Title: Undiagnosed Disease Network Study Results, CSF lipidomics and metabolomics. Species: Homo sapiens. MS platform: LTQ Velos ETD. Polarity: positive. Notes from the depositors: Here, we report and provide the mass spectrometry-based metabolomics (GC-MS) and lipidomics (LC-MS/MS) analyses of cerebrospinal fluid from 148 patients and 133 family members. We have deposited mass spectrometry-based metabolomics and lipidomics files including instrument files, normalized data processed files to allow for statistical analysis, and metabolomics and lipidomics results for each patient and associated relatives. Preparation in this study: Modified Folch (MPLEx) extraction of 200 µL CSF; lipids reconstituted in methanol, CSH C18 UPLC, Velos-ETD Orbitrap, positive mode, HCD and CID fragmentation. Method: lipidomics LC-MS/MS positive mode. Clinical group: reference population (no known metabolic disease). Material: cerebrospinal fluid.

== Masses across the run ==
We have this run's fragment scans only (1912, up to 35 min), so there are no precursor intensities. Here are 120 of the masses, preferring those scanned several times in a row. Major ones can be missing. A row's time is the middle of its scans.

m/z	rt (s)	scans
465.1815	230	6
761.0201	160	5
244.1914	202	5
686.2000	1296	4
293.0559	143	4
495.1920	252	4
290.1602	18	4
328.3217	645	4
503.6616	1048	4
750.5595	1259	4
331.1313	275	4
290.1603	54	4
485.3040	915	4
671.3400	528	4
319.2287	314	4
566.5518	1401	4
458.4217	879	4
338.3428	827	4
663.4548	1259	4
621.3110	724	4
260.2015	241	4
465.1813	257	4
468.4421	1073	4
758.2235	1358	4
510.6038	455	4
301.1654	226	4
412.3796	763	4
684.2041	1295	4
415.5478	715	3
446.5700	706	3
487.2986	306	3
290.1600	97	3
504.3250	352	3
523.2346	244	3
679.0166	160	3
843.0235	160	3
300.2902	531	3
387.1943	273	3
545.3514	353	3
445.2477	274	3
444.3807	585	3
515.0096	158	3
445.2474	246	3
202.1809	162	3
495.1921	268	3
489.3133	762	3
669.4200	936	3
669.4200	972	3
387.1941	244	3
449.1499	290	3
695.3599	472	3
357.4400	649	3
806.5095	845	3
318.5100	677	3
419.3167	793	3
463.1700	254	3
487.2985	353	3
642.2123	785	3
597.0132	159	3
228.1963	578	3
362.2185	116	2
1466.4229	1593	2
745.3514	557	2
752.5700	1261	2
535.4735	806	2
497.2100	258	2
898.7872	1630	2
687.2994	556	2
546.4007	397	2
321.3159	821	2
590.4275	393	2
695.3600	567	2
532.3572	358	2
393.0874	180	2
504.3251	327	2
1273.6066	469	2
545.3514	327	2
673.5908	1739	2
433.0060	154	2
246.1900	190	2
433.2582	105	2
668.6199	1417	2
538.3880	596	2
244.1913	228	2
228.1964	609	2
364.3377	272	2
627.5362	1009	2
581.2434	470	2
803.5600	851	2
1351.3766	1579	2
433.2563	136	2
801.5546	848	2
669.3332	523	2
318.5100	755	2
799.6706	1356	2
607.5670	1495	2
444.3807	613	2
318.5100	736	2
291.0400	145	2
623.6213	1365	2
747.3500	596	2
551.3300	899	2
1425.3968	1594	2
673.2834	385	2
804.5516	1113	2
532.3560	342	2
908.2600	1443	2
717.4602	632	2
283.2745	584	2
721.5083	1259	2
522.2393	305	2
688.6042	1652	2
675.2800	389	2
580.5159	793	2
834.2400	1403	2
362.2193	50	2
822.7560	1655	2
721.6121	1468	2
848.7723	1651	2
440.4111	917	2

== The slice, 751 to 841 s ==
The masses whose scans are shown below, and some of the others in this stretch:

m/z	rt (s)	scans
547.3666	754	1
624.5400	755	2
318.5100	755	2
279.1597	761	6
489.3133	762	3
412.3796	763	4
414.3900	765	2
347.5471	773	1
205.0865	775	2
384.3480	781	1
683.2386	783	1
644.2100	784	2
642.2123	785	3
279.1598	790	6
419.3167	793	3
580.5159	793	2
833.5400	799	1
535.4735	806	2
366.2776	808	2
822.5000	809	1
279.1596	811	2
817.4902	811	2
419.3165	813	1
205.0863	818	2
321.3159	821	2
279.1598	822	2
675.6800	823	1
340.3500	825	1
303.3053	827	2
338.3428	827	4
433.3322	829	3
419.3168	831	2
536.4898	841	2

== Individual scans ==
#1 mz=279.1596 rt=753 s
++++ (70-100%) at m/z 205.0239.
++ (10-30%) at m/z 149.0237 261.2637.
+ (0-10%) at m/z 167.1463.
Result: C16H23O4+; most likely C16H22O4 as [M+H]+. No structure assigned. Much of the strong signal is not assigned to this ion.

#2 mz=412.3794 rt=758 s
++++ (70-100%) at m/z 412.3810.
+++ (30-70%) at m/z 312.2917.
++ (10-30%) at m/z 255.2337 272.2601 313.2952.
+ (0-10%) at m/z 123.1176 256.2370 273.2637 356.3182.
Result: C25H50NO3+; most likely C25H49NO3 as [M+H]+. No structure assigned. Class: Fatty Acyls.
Assigned peaks: 255.2337 = C16H31O2+ | 272.2601 = C16H34NO2+ | 312.2917 = C19H38NO2+ | 356.3182 = C21H42NO3+ | 412.3810 = C25H50NO3+ (precursor)
Chance of each structure for C25H49NO3 [M+H]+: CCCCCCCCCCCCCC(=O)OCCN1C(C)(C)CC(O)CC1(C)C (in silico) 18% | other 82%

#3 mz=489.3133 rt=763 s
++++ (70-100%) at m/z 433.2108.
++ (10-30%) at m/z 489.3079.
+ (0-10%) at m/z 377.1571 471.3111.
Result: The ion is C29H46O4P+. A better scan would help confirm this. Much of the strong signal is not assigned to this ion.

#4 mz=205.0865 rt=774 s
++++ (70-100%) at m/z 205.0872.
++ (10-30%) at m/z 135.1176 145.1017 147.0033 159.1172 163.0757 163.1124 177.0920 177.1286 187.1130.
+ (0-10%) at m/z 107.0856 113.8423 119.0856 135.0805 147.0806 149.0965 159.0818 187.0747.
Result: Tentative composition C12H13O3+. A better scan would help confirm this.

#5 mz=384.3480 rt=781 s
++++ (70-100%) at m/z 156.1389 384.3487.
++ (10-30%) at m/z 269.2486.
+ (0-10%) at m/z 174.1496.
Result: C23H46NO3+; most likely C23H45NO3 as [M+H]+. No structure assigned.
Assigned peaks: 156.1389 = C9H18NO+ | 174.1496 = C9H20NO2+ | 269.2486 = C17H33O2+ | 384.3487 = C23H46NO3+ (precursor)

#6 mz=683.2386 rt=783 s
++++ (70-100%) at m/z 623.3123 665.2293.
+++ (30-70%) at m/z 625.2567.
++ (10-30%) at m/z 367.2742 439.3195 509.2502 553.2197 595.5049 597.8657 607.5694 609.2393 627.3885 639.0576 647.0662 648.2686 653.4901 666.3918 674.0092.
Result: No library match. No confident formula. Losses from the precursor: H2O to 665.2293, C2H2O3 to 609.2393.

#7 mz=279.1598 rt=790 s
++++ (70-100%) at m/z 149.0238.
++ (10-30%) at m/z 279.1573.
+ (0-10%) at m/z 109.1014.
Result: C16H23O4+; most likely C16H22O4 as [M+H]+. No structure assigned. Class: Benzene and substituted derivatives. A better scan would help confirm this.
Assigned peaks: 149.0238 = C8H5O3+ | 279.1573 = C16H23O4+ (precursor)

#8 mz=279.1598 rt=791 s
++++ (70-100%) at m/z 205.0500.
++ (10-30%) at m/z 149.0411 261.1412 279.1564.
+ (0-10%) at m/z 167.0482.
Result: The ion is C16H23O4+. A better scan would help confirm this. Much of the strong signal is not assigned to this ion.

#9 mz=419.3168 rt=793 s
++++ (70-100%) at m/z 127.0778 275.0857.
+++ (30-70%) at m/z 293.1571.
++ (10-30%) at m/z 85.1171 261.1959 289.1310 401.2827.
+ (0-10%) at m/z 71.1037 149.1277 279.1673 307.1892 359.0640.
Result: The ion is C26H43O4+. A better scan would help confirm this. Much of the strong signal is not assigned to this ion.

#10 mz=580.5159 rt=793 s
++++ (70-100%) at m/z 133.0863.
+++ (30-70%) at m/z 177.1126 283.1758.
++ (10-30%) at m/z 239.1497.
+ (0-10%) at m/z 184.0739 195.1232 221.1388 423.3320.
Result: C32H70NO7+; most likely C32H66O7 as [M+NH4]+. No structure assigned. Class: Organooxygen compounds.
Assigned peaks: 195.1232 = C8H19O5+ | 239.1497 = C10H23O6+ | 283.1758 = C12H27O7+
Chance of each structure for C32H66O7 [M+NH4]+: CCCCCCCCCCOCCOCCOCCOCCOCCOCCOCCCCCCCCCC 28% | CCCCCCCCCCCCCCCCCCCCOCCOCCOCCOCCOCCOCCO (in silico) 6% | other 66%

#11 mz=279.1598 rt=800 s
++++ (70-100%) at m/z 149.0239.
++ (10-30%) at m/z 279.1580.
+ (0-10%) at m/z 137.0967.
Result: Tentatively Dibutyl phthalate, CCCCOC(=O)c1ccccc1C(=O)OCCCC or a related isomer (C16H22O4, [M+H]+). Class: Benzene and substituted derivatives.
Assigned peaks: 149.0239 = C8H5O3+ | 279.1580 = C16H23O4+ (precursor)

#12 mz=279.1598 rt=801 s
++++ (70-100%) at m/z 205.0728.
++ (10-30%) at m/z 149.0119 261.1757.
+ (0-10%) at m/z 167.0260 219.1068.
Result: The ion is C16H23O4+. A better scan would help confirm this. Much of the strong signal is not assigned to this ion.

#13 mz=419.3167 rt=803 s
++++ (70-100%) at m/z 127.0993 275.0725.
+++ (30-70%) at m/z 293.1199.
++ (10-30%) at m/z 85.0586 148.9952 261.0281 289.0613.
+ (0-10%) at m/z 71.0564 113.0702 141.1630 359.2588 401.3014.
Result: The ion is C26H43O4+. A better scan would help confirm this. Much of the strong signal is not assigned to this ion.

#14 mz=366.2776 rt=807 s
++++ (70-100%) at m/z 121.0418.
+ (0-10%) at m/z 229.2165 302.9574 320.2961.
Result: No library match. Candidate ion formulas, none certain: C18H41NO4P+ 0.35.

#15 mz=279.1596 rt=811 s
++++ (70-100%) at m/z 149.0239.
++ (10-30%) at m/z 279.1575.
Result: Tentatively Dibutyl phthalate, CCCCOC(=O)c1ccccc1C(=O)OCCCC or a related isomer (C16H22O4, [M+H]+). Class: Benzene and substituted derivatives.
Assigned peaks: 149.0239 = C8H5O3+ | 279.1575 = C16H23O4+ (precursor)

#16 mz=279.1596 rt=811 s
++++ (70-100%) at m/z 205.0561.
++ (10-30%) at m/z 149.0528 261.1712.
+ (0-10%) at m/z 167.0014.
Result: The ion is C16H23O4+. A better scan would help confirm this. Much of the strong signal is not assigned to this ion.

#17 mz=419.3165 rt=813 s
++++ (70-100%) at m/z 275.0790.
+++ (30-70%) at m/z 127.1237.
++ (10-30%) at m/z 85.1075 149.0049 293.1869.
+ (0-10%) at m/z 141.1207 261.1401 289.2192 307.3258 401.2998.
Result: The ion is C26H43O4+. A better scan would help confirm this. Much of the strong signal is not assigned to this ion.

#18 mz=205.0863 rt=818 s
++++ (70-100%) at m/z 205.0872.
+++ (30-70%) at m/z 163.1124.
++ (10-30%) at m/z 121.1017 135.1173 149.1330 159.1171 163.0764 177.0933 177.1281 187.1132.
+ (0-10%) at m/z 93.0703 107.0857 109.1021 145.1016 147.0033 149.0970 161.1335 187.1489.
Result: The ion is C12H13O3+. A better scan would help confirm this.

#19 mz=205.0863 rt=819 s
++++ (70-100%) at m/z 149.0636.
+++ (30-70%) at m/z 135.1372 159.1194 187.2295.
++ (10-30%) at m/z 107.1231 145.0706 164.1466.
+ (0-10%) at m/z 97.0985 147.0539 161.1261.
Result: The ion is C12H13O3+. A better scan would help confirm this. Much of the strong signal is not assigned to this ion.

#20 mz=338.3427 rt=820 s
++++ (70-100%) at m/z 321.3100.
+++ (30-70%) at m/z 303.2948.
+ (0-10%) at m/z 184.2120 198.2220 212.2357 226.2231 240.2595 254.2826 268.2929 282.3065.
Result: Tentative composition C22H44NO+. A better scan would help confirm this. Much of the strong signal is not assigned to this ion.

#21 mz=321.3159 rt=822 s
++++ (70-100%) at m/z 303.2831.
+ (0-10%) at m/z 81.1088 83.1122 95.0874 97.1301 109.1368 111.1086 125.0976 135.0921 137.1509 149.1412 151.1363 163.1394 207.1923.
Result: The ion is C22H41O+. A better scan would help confirm this. Much of the strong signal is not assigned to this ion.

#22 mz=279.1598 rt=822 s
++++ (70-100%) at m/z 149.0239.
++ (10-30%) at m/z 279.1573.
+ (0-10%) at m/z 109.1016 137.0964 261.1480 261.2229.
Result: Tentatively Dibutyl phthalate, CCCCOC(=O)c1ccccc1C(=O)OCCCC or a related isomer (C16H22O4, [M+H]+). Class: Benzene and substituted derivatives.
Assigned peaks: 109.1016 = C8H13+ | 149.0239 = C8H5O3+ | 279.1573 = C16H23O4+ (precursor)

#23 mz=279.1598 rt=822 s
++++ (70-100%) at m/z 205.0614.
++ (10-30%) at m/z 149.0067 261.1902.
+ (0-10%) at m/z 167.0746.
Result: The ion is C16H23O4+. A better scan would help confirm this. Much of the strong signal is not assigned to this ion.

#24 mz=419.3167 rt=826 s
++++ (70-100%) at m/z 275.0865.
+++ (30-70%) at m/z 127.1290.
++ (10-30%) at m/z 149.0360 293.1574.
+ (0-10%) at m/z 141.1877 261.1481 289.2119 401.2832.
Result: Tentative composition C26H43O4+. A better scan would help confirm this. Much of the strong signal is not assigned to this ion.

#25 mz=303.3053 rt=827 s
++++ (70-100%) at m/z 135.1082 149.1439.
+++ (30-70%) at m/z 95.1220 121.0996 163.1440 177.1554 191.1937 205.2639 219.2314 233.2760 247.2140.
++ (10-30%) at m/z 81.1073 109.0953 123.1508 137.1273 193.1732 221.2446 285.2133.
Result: The ion is C22H39+. A better scan would help confirm this.

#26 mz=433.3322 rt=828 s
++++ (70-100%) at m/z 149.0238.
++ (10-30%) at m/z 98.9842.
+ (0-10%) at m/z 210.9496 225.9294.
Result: Tentative composition C27H45O4+.
Assigned peaks: 149.0238 = C8H5O3+
Chance of each structure for C27H44O4 [M+H]+: 2-O-decyl 1-O-nonyl benzene-1,2-dicarboxylate, CCCCCCCCCCOC(=O)c1ccccc1C(=O)OCCCCCCCCC 16% | other 84%

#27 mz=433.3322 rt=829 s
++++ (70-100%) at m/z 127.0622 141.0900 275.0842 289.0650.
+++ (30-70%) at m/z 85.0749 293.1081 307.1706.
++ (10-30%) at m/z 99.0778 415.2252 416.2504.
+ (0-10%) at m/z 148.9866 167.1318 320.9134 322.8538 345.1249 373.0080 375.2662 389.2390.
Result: Tentative composition C27H45O4+. A better scan would help confirm this. Much of the strong signal is not assigned to this ion.

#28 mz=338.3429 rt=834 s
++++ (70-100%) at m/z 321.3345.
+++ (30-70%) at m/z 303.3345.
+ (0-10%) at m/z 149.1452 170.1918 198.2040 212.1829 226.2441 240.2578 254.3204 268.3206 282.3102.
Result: The ion is C22H44NO+. A better scan would help confirm this. Much of the strong signal is not assigned to this ion.

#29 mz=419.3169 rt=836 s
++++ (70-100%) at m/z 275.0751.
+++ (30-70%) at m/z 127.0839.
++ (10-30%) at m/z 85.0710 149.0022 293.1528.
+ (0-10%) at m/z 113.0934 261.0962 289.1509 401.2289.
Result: Tentative composition C26H43O4+. A better scan would help confirm this. Much of the strong signal is not assigned to this ion.

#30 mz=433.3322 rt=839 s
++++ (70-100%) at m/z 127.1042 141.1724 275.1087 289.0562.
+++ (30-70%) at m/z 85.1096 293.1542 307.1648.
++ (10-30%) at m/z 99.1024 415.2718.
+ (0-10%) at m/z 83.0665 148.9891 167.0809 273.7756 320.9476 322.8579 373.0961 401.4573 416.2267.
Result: Tentative composition C27H45O4+. A better scan would help confirm this. Much of the strong signal is not assigned to this ion.

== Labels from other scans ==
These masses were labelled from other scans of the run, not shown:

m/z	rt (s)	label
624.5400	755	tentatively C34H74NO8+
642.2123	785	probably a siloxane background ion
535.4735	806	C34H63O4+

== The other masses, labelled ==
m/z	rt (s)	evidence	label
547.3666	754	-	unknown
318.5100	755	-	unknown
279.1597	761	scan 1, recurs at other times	probably C16H22O4 [M+H]+ (the spectrum may be mixed) (perhaps background, or a peak's tail)
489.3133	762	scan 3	probably C29H46O4P+ (the spectrum may be mixed)
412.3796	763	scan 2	probably C25H49NO3 [M+H]+
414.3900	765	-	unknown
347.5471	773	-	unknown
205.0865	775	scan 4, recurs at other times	tentatively C12H13O3+ (perhaps background, or a peak's tail)
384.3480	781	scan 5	probably C23H45NO3 [M+H]+
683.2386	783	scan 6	unknown
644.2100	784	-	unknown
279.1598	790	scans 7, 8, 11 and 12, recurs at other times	tentatively Dibutyl phthalate or an isomer, C16H22O4 [M+H]+, usually a lab contaminant (perhaps background, or a peak's tail)
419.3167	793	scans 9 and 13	probably C26H43O4+ (the spectrum may be mixed)
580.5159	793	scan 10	probably C32H66O7 [M+NH4]+
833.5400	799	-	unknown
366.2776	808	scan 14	unknown
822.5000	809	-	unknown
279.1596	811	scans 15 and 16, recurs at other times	tentatively Dibutyl phthalate or an isomer, C16H22O4 [M+H]+, usually a lab contaminant (perhaps background, or a peak's tail)
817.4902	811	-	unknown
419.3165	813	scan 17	probably C26H43O4+ (the spectrum may be mixed)
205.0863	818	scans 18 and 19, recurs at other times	probably C12H13O3+ (perhaps background, or a peak's tail)
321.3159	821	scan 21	probably C22H41O+ (the spectrum may be mixed)
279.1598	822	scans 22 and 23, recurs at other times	tentatively Dibutyl phthalate or an isomer, C16H22O4 [M+H]+, usually a lab contaminant (perhaps background, or a peak's tail)
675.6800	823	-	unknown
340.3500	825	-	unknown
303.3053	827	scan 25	probably C22H39+
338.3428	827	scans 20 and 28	tentatively C22H44NO+ (the spectrum may be mixed)
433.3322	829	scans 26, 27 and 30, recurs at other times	tentatively C27H45O4+ (perhaps background, or a peak's tail)
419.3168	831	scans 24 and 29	tentatively C26H43O4+ (the spectrum may be mixed)
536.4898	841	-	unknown